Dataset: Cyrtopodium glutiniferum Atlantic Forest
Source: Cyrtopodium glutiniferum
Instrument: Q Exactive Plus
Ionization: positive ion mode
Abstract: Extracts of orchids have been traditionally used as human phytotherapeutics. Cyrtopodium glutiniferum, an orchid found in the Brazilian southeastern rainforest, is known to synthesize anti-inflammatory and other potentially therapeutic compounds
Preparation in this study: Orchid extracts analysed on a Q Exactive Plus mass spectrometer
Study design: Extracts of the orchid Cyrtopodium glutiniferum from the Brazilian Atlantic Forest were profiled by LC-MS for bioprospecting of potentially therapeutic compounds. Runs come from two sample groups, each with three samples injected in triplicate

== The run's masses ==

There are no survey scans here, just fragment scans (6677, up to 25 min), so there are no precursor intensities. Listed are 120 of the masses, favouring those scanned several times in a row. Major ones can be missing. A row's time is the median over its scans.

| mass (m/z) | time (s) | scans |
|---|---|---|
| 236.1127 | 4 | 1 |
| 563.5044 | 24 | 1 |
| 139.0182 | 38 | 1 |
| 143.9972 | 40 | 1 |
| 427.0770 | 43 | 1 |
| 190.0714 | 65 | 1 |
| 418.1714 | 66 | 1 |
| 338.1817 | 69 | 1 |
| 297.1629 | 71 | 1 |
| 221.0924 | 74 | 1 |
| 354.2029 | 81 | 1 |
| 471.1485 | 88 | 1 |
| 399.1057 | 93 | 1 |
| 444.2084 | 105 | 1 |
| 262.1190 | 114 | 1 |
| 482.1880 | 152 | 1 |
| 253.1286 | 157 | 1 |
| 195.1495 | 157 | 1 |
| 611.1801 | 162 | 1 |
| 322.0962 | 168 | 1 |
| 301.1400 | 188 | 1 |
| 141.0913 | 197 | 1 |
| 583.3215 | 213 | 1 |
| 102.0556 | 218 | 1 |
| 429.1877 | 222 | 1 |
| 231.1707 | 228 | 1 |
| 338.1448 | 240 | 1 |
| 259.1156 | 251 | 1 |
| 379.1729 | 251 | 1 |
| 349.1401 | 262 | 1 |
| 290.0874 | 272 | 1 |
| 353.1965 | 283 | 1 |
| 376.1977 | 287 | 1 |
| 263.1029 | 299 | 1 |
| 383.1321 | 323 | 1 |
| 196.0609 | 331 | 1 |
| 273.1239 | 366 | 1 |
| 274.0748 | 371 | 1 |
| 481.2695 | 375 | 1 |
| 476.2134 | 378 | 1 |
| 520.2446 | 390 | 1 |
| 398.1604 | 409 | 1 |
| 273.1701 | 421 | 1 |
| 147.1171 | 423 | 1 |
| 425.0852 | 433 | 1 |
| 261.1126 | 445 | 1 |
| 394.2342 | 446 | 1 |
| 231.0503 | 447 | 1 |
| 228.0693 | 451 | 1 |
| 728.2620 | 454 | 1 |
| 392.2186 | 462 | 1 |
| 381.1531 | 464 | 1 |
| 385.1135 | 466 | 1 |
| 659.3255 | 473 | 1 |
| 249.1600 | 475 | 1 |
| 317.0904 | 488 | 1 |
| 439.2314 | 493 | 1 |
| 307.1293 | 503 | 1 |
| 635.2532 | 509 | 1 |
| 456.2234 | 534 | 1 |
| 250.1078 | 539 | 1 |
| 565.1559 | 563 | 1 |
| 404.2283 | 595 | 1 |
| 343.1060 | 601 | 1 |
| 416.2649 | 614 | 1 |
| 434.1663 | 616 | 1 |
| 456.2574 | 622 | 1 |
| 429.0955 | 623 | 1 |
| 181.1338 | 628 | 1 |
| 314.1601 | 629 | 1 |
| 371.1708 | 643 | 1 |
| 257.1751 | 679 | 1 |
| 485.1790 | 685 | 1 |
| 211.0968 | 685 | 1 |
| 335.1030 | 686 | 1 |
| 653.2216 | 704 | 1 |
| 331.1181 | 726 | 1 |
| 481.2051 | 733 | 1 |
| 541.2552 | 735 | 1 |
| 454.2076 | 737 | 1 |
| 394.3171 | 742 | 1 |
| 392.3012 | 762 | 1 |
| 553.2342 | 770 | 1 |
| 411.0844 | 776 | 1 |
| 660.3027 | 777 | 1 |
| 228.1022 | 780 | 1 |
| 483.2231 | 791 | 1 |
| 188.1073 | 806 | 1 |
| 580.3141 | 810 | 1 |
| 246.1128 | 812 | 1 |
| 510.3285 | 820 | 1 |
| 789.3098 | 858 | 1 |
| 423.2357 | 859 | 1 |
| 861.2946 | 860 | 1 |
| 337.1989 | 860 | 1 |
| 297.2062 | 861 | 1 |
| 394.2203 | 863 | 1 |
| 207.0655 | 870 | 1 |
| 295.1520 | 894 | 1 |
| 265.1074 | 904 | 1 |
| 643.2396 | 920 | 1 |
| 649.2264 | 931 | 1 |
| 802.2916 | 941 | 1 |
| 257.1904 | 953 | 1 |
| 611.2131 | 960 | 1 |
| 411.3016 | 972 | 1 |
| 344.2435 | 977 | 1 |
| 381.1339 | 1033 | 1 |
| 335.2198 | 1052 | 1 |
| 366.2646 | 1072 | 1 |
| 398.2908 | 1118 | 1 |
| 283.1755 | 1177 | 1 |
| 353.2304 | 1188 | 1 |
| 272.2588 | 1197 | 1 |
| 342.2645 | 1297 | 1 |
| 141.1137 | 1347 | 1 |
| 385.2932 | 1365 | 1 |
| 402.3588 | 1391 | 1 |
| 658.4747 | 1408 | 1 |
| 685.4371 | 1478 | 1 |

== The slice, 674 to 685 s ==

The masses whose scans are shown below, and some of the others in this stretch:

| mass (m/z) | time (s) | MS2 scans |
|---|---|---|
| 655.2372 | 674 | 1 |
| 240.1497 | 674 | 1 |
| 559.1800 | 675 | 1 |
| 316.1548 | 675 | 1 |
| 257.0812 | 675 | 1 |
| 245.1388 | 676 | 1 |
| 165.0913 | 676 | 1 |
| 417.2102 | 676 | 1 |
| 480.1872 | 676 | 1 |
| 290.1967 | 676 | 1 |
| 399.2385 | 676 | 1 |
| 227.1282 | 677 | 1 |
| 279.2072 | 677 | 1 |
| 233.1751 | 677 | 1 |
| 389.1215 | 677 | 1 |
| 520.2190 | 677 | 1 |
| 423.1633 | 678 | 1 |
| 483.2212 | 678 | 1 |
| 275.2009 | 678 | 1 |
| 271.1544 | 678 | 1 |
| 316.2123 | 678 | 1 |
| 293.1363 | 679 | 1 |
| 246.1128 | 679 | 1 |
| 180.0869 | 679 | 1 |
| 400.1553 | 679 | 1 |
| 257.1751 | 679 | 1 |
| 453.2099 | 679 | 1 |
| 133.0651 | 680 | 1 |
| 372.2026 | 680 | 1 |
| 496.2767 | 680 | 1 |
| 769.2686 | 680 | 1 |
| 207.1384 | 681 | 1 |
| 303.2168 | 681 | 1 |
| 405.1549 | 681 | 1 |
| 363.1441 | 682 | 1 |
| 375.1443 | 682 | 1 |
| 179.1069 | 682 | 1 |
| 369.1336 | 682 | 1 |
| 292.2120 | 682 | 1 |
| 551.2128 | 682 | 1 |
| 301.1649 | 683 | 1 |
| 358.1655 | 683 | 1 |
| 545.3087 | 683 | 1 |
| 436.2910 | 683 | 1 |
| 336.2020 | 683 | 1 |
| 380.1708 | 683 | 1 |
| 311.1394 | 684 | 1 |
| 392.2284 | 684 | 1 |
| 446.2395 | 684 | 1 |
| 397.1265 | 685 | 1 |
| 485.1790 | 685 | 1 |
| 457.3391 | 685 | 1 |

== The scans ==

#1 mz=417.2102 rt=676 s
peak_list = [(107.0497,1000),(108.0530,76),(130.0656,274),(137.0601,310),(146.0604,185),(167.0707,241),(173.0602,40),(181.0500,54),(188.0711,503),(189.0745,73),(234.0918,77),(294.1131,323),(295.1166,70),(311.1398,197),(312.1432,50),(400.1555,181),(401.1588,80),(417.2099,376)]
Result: Fragments with one fitting formula: 146.0604 C9H8NO+, 130.0656 C9H8N+, 107.0497 C7H7O+. Often a marker: 130.0656 (indole methylene); isomers are possible. No formula scored well. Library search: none.

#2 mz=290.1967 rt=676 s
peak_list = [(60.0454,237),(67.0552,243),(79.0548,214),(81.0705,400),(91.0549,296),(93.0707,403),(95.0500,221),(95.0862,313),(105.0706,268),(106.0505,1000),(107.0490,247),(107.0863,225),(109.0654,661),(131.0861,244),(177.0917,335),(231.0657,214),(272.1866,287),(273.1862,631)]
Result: Best ion formula, uncertain: C14H28NO5+.
Peak assignments: 60.0454 C2H6NO+ | 67.0552 C5H7+ | 79.0548 C6H7+ | 81.0705 C6H9+ | 91.0549 C7H7+ | 93.0707 C7H9+ | 95.0500 C6H7O+ | 95.0862 C7H11+ (C7H17NO5 lost) | 105.0706 C8H9+ | 106.0505 C3H8NO3+ (C11H20O2 lost) | 107.0490 C7H7O+ | 107.0863 C8H11+ | 109.0654 C7H9O+ | 131.0861 C10H11+ | 177.0917 C11H13O2+ | 272.1866 C14H26NO4+ (H2O lost)

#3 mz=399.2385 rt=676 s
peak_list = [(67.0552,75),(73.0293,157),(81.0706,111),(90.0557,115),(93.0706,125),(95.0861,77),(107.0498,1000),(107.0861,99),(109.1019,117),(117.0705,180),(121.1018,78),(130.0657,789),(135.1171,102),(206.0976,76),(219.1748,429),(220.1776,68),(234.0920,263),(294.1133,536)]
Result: C21H35O7+; most likely C21H34O7 as [M+H]+. No structure assigned.
Peak assignments: 67.0552 C5H7+ | 73.0293 C3H5O2+ | 81.0706 C6H9+ | 93.0706 C7H9+ | 95.0861 C7H11+ | 107.0498 C7H7O+ | 107.0861 C8H11+ | 109.1019 C8H13+ | 117.0705 C9H9+ | 121.1018 C9H13+ | 135.1171 C10H15+ | 219.1748 C15H23O+ (C6H12O6 lost)

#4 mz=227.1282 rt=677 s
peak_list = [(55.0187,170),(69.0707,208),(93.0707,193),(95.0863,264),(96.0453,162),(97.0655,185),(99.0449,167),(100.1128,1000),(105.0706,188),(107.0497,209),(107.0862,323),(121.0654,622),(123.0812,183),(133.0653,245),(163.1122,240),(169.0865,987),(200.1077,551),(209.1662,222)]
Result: C12H19O4+; most likely C12H18O4 as [M+H]+. No structure assigned.
Peak assignments: 55.0187 C3H3O+ (C9H16O3 lost) | 69.0707 C5H9+ (C7H10O4 lost) | 93.0707 C7H9+ (C5H10O4 lost) | 95.0863 C7H11+ (C5H8O4 lost) | 97.0655 C6H9O+ (C6H10O3 lost) | 99.0449 C5H7O2+ (C7H12O2 lost) | 105.0706 C8H9+ (C4H10O4 lost) | 107.0497 C7H7O+ (C5H12O3 lost) | 107.0862 C8H11+ (C4H8O4 lost) | 121.0654 C8H9O+ (C4H10O3 lost) | 123.0812 C8H11O+ (C4H8O3 lost) | 133.0653 C9H9O+ | 163.1122 C11H15O+ (CH2O2 + H2O lost) | 169.0865 C9H13O3+ (C3H6O lost)

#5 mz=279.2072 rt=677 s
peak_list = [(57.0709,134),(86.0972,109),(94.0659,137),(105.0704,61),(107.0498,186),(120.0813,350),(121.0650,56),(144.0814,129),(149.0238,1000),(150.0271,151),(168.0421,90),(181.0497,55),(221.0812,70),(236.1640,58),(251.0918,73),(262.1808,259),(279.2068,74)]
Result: Best ion formula, uncertain: C16H27N2O2+.
Peak assignments: 57.0709 C4H9+ | 86.0972 C5H12N+ (C11H15NO2 lost) | 94.0659 C6H8N+ (C10H19NO2 lost) | 105.0704 C8H9+ (C8H18N2O2 lost) | 107.0498 C7H7O+ (C9H20N2O lost) | 120.0813 C8H10N+ (C8H17NO2 lost) | 121.0650 C8H9O+ (C8H18N2O lost) | 144.0814 C10H10N+ | 262.1808 C16H24NO2+ (NH3 lost) | 279.2068 precursor

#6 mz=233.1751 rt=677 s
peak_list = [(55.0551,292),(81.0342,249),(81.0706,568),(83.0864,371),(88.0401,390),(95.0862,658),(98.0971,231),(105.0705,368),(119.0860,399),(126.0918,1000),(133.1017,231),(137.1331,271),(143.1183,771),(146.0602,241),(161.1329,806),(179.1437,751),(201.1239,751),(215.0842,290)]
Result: Neutral losses: 3 H2O to 179.1437. Fragments with one fitting formula: 98.0971 C6H12N+, 83.0864 C6H11+. No formula scored well. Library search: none.

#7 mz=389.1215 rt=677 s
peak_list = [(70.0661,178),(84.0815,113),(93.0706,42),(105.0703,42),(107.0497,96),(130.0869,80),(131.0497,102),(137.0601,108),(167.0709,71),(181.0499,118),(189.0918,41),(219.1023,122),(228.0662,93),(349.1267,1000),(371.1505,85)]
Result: Fragments with one fitting formula: 130.0869 C6H12NO2+, 107.0497 C7H7O+, 84.0815 C5H10N+. No formula scored well. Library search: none.

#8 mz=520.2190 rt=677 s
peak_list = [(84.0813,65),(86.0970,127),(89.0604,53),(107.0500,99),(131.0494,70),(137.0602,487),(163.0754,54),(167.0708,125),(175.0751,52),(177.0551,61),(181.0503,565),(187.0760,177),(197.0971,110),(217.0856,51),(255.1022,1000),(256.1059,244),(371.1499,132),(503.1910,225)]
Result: C26H34NO10+; most likely C26H30O10 as [M+NH4]+. No structure assigned.
Peak assignments: 89.0604 C4H9O2+ | 107.0500 C7H7O+ | 131.0494 C9H7O+ | 137.0602 C8H9O2+ | 163.0754 C10H11O2+ | 167.0708 C9H11O3+ | 177.0551 C10H9O3+ | 181.0503 C9H9O4+ | 187.0760 C12H11O2+ | 197.0971 C14H13O+ | 255.1022 C16H15O3+ | 371.1499 C21H23O6+ (C5H11NO4 lost)

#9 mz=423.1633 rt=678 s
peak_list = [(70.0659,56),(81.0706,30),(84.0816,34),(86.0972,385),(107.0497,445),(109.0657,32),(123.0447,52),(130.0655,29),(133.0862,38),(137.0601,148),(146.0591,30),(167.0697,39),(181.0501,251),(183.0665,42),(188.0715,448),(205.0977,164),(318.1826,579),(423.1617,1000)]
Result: Fragments with one fitting formula: 133.0862 C6H13O3+, 130.0655 C9H8N+, 123.0447 C7H7O2+, 109.0657 C7H9O+, 107.0497 C7H7O+, 86.0972 C5H12N+, 84.0816 C5H10N+, 81.0706 C6H9+, 70.0659 C4H8N+. Often a marker: 86.0972 (leucine or isoleucine immonium); isomers are possible. No formula scored well. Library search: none.

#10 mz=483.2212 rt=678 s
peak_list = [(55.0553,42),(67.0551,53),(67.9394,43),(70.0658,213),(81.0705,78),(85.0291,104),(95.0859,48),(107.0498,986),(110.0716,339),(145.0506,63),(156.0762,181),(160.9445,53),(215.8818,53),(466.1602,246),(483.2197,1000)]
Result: Fragments with one fitting formula: 145.0506 C6H9O4+, 110.0716 C5H8N3+, 107.0498 C7H7O+, 85.0291 C4H5O2+, 81.0705 C6H9+, 70.0658 C4H8N+. Often a marker: 110.0716 (histidine immonium), 70.0658 (proline immonium); isomers are possible. No formula scored well. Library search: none.

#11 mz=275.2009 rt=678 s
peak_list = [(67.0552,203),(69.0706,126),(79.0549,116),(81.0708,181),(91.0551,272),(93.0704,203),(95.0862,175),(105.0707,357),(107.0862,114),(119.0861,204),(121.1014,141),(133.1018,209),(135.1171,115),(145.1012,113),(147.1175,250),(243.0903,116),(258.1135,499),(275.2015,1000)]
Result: The ion is C18H27O2+.
Peak assignments: 67.0552 C5H7+ | 69.0706 C5H9+ | 79.0549 C6H7+ (C12H20O2 lost) | 81.0708 C6H9+ (C12H18O2 lost) | 91.0551 C7H7+ (C11H20O2 lost) | 93.0704 C7H9+ (C11H18O2 lost) | 95.0862 C7H11+ (C11H16O2 lost) | 105.0707 C8H9+ (C10H18O2 lost) | 107.0862 C8H11+ (C10H16O2 lost) | 119.0861 C9H11+ (C9H16O2 lost) | 121.1014 C9H13+ (C9H14O2 lost) | 133.1018 C10H13+ (C8H14O2 lost) | 135.1171 C10H15+ (C8H12O2 lost) | 145.1012 C11H13+ (C7H14O2 lost) | 147.1175 C11H15+ (C7H12O2 lost) | 275.2015 precursor

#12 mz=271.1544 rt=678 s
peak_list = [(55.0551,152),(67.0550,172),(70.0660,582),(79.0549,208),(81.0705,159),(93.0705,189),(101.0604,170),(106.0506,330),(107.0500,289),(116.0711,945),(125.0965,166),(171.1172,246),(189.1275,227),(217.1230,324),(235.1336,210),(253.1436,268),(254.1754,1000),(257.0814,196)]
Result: Neutral losses: H2O to 253.1436, 2 H2O to 235.1336, 3 H2O to 217.1230, C6H10O4 to 125.0965. Fragments with one fitting formula: 125.0965 C8H13O+, 107.0500 C7H7O+, 106.0506 C3H8NO3+, 101.0604 C5H9O2+, 93.0705 C7H9+, 81.0705 C6H9+, 79.0549 C6H7+, 70.0660 C4H8N+, 67.0550 C5H7+. Often a marker: 70.0660 (proline immonium); isomers are possible. No formula scored well. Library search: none.

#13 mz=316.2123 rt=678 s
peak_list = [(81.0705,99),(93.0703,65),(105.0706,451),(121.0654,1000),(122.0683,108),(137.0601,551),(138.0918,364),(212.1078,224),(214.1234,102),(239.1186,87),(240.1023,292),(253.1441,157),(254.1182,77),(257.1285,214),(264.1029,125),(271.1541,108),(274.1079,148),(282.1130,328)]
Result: Ranked ion formulas (unconfirmed): C16H30NO5+, score 0.61. The first would be C16H29NO5 as [M+H]+. Assuming C16H30NO5+: fragment formulas: 253.1441 C14H21O4+, 214.1234 C14H16NO+, 138.0918 C8H12NO+, 137.0601 C8H9O2+, 121.0654 C8H9O+, 105.0706 C8H9+, 93.0703 C7H9+, 81.0705 C6H9+. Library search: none.

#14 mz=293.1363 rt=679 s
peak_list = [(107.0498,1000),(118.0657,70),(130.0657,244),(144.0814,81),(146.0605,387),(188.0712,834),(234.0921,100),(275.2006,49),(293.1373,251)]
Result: The ion is C14H22NaO5+. This scan alone may not settle the call. Much of the strong signal is not assigned to this ion.

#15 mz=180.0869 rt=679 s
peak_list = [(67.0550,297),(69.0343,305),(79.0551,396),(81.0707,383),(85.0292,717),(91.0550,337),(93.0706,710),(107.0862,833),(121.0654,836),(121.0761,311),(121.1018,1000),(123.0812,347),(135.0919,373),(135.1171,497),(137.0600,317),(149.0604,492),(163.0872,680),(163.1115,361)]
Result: The ion is C6H14NO5+. This ion alone may not settle the call. Much of the strong signal is not assigned to this ion.

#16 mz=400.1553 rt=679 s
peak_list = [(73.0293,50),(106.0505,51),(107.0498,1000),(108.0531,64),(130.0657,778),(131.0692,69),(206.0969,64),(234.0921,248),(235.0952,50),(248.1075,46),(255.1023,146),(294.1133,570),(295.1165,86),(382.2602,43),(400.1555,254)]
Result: Best ion formula, uncertain: C25H22NO4+. This ion alone may not settle the call.
Peak assignments: 73.0293 C3H5O2+ | 106.0505 C3H8NO3+ | 107.0498 C7H7O+ | 130.0657 C9H8N+ | 206.0969 C15H12N+ (C10H10O4 lost) | 234.0921 C16H12NO+ (C9H10O3 lost) | 248.1075 C17H14NO+ (C8H8O3 lost) | 255.1023 C16H15O3+ (C9H7NO lost) | 294.1133 C18H16NO3+ (C7H6O lost) | 400.1555 precursor

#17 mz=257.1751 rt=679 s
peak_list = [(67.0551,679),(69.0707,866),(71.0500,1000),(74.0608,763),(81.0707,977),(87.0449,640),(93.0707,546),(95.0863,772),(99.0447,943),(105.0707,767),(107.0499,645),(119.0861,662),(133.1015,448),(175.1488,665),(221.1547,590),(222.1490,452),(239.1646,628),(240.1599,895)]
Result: C14H25O4+; most likely C14H24O4 as [M+H]+. No structure assigned.
Peak assignments: 67.0551 C5H7+ (C9H18O4 lost) | 69.0707 C5H9+ (C9H16O4 lost) | 71.0500 C4H7O+ (C10H18O3 lost) | 81.0707 C6H9+ (C8H16O4 lost) | 87.0449 C4H7O2+ (C10H18O2 lost) | 93.0707 C7H9+ (C7H16O4 lost) | 95.0863 C7H11+ (C7H14O4 lost) | 99.0447 C5H7O2+ (C9H18O2 lost) | 105.0707 C8H9+ | 107.0499 C7H7O+ | 119.0861 C9H11+ | 133.1015 C10H13+ | 175.1488 C13H19+ | 221.1547 C14H21O2+ (2 H2O lost) | 239.1646 C14H23O3+ (H2O lost)

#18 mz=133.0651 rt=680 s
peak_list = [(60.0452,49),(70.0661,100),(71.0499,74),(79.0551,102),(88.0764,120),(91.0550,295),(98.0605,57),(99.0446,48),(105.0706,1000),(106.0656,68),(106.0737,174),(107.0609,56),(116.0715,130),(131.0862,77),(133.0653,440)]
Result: Neutral losses: CO to 105.0706, C2H2O to 91.0550. Fragments with one fitting formula: 105.0706 C8H9+, 91.0550 C7H7+, 79.0551 C6H7+, 71.0499 C4H7O+. Often a marker: 91.0550 (benzyl or tropylium); isomers are possible. No formula scored well. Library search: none.

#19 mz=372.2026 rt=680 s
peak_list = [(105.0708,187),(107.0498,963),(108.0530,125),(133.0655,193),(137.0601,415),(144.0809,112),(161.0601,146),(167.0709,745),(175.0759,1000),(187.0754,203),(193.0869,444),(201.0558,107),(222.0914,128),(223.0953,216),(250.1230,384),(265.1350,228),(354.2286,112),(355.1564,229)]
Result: Ranked ion formulas (unconfirmed): C18H30NO7+, score 0.67. Assuming C18H30NO7+: assigned ions: 201.0558 C12H9O3+, 193.0869 C11H13O3+, 175.0759 C11H11O2+, 167.0709 C9H11O3+, 161.0601 C10H9O2+, 137.0601 C8H9O2+, 133.0655 C9H9O+, 107.0498 C7H7O+, 105.0708 C8H9+. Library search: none.

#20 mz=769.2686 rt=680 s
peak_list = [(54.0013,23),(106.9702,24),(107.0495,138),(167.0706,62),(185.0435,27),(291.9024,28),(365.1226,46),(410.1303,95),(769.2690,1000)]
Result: C37H46NaO16+; most likely C37H46O16 as [M+Na]+. No structure assigned. This ion alone may not settle the call.
Peak assignments: 107.0495 C7H7O+ | 167.0706 C9H11O3+ | 185.0435 C6H10NaO5+ | 365.1226 C16H22NaO8+ | 769.2690 precursor

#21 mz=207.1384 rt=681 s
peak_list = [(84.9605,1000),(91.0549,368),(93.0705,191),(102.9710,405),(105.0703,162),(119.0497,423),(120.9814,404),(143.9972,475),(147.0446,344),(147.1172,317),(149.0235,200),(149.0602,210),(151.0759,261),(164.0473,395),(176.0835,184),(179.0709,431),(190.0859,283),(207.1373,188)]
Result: The ion is C13H19O2+. Much of the strong signal is not assigned to this ion.

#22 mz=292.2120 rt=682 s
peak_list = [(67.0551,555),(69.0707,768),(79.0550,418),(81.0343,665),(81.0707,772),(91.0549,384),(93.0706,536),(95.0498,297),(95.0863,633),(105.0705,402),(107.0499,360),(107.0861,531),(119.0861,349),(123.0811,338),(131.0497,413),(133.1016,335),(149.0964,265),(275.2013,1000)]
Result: Best ion formula, uncertain: C14H30NO5+. This scan alone may not settle the call.
Peak assignments: 67.0551 C5H7+ | 69.0707 C5H9+ | 79.0550 C6H7+ | 81.0343 C5H5O+ | 81.0707 C6H9+ | 91.0549 C7H7+ | 93.0706 C7H9+ | 95.0498 C6H7O+ | 95.0863 C7H11+ | 105.0705 C8H9+ | 107.0499 C7H7O+ | 107.0861 C8H11+ | 119.0861 C9H11+ | 123.0811 C8H11O+ | 131.0497 C9H7O+ | 133.1016 C10H13+ | 149.0964 C10H13O+

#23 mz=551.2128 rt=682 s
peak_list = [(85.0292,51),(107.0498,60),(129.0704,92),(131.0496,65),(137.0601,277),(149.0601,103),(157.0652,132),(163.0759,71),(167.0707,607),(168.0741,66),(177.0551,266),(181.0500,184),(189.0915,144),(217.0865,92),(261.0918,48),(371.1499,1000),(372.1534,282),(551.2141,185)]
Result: C27H35O12+; most likely C27H34O12 as [M+H]+. No structure assigned.
Peak assignments: 85.0292 C4H5O2+ | 107.0498 C7H7O+ | 129.0704 C10H9+ | 131.0496 C9H7O+ | 137.0601 C8H9O2+ | 149.0601 C9H9O2+ | 157.0652 C11H9O+ | 163.0759 C10H11O2+ | 167.0707 C9H11O3+ | 177.0551 C10H9O3+ | 181.0500 C9H9O4+ | 189.0915 C12H13O2+ | 217.0865 C13H13O3+ | 261.0918 C18H13O2+ | 371.1499 C21H23O6+ (C6H12O6 lost) | 551.2141 precursor
Structure candidates for C27H34O12 [M+H]+, most likely first: COc1cc(CC2COC(=O)C2Cc2cc(OC)c(O)c(OC)c2)ccc1OC1OC(CO)C(O)C(O)C1O (in silico) 6% | COc1cc(CC2COC(=O)C2Cc2cc(OC)c(OC3OC(CO)C(O)C(O)C3O)c(OC)c2)ccc1O (in silico) 4% | not listed 90%

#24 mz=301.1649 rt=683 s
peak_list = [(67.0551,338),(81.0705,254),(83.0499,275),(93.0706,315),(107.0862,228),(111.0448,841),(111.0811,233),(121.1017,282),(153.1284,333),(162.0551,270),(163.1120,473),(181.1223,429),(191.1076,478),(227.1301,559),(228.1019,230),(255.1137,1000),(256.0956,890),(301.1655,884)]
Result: Neutral losses: C6H12O6 to 121.1017. Fragments with one fitting formula: 153.1284 C10H17O+, 121.1017 C9H13+, 111.0811 C7H11O+, 111.0448 C6H7O2+, 107.0862 C8H11+, 93.0706 C7H9+, 83.0499 C5H7O+, 81.0705 C6H9+, 67.0551 C5H7+. No formula scored well. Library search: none.

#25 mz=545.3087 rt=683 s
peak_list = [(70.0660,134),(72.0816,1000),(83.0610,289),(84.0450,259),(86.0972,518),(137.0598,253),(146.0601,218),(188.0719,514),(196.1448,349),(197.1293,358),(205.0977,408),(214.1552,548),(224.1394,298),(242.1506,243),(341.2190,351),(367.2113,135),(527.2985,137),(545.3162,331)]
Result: Fragments with one fitting formula: 86.0972 C5H12N+, 84.0450 C4H6NO+, 83.0610 C4H7N2+, 72.0816 C4H10N+, 70.0660 C4H8N+. Often a marker: 86.0972 (leucine or isoleucine immonium), 84.0450 (glutamate or glutamine fragment); isomers are possible. No formula scored well. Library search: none.

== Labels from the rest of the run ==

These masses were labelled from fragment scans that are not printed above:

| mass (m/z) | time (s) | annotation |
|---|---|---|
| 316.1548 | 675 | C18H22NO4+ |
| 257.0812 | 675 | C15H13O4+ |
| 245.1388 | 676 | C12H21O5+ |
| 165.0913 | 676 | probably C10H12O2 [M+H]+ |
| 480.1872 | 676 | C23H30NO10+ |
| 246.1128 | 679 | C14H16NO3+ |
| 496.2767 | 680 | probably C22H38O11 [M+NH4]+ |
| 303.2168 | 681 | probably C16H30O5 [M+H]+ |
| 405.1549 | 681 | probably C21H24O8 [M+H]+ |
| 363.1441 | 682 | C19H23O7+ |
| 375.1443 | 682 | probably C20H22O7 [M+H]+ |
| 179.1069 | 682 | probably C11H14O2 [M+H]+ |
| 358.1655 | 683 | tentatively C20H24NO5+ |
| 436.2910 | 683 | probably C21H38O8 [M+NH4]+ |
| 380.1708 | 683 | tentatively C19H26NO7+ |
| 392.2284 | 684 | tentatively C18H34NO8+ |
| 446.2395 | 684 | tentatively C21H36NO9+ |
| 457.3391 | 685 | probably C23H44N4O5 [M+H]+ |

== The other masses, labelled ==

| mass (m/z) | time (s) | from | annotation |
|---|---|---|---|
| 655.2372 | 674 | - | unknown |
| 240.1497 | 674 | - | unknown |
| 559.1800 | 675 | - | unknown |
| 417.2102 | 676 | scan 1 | unknown |
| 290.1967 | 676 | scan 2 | tentatively C14H28NO5+ |
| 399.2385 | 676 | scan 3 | probably C21H34O7 [M+H]+ |
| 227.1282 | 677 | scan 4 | probably C12H18O4 [M+H]+ |
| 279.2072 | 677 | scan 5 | tentatively C16H27N2O2+ |
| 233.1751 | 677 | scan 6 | unknown |
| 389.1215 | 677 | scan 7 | unknown |
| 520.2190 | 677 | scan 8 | probably C26H30O10 [M+NH4]+ |
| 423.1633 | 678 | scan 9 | unknown |
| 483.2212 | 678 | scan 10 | unknown |
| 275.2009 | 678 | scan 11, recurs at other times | C18H27O2+ (perhaps background, or a peak's tail) |
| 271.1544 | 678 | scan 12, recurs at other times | unknown (perhaps background, or a peak's tail) |
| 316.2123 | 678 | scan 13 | unknown |
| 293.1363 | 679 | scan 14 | probably C14H22NaO5+ (the spectrum may be mixed) |
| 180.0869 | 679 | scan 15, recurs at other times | probably C6H14NO5+ (the spectrum may be mixed) (perhaps background, or a peak's tail) |
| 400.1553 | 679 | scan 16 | tentatively C25H22NO4+ |
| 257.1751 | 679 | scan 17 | probably C14H24O4 [M+H]+ |
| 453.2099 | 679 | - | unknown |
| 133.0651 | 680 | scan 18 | unknown |
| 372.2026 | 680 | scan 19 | unknown |
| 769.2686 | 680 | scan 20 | probably C37H46O16 [M+Na]+ |
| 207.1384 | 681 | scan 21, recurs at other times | probably C13H19O2+ (the spectrum may be mixed) (perhaps background, or a peak's tail) |
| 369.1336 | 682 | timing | probably [M+H-2H2O]+ of the molecule that gives 405.1549 (C21H24O8) |
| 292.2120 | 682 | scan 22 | tentatively C14H30NO5+ |
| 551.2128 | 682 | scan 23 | probably C27H34O12 [M+H]+ |
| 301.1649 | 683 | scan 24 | unknown |
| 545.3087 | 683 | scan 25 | unknown |
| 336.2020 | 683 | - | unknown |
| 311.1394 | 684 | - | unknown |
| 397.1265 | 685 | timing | probably [M+Na]+ of the molecule that gives 375.1443 (C20H22O7) |
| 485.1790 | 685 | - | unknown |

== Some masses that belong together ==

- At 681 s, 2 masses probably come from one molecule, C21H24O8: 405.1549 [M+H]+ and 369.1336 [M+H-2H2O]+.
- At 682 s, 2 masses probably come from one molecule, C20H22O7: 375.1443 [M+H]+ and 397.1265 [M+Na]+.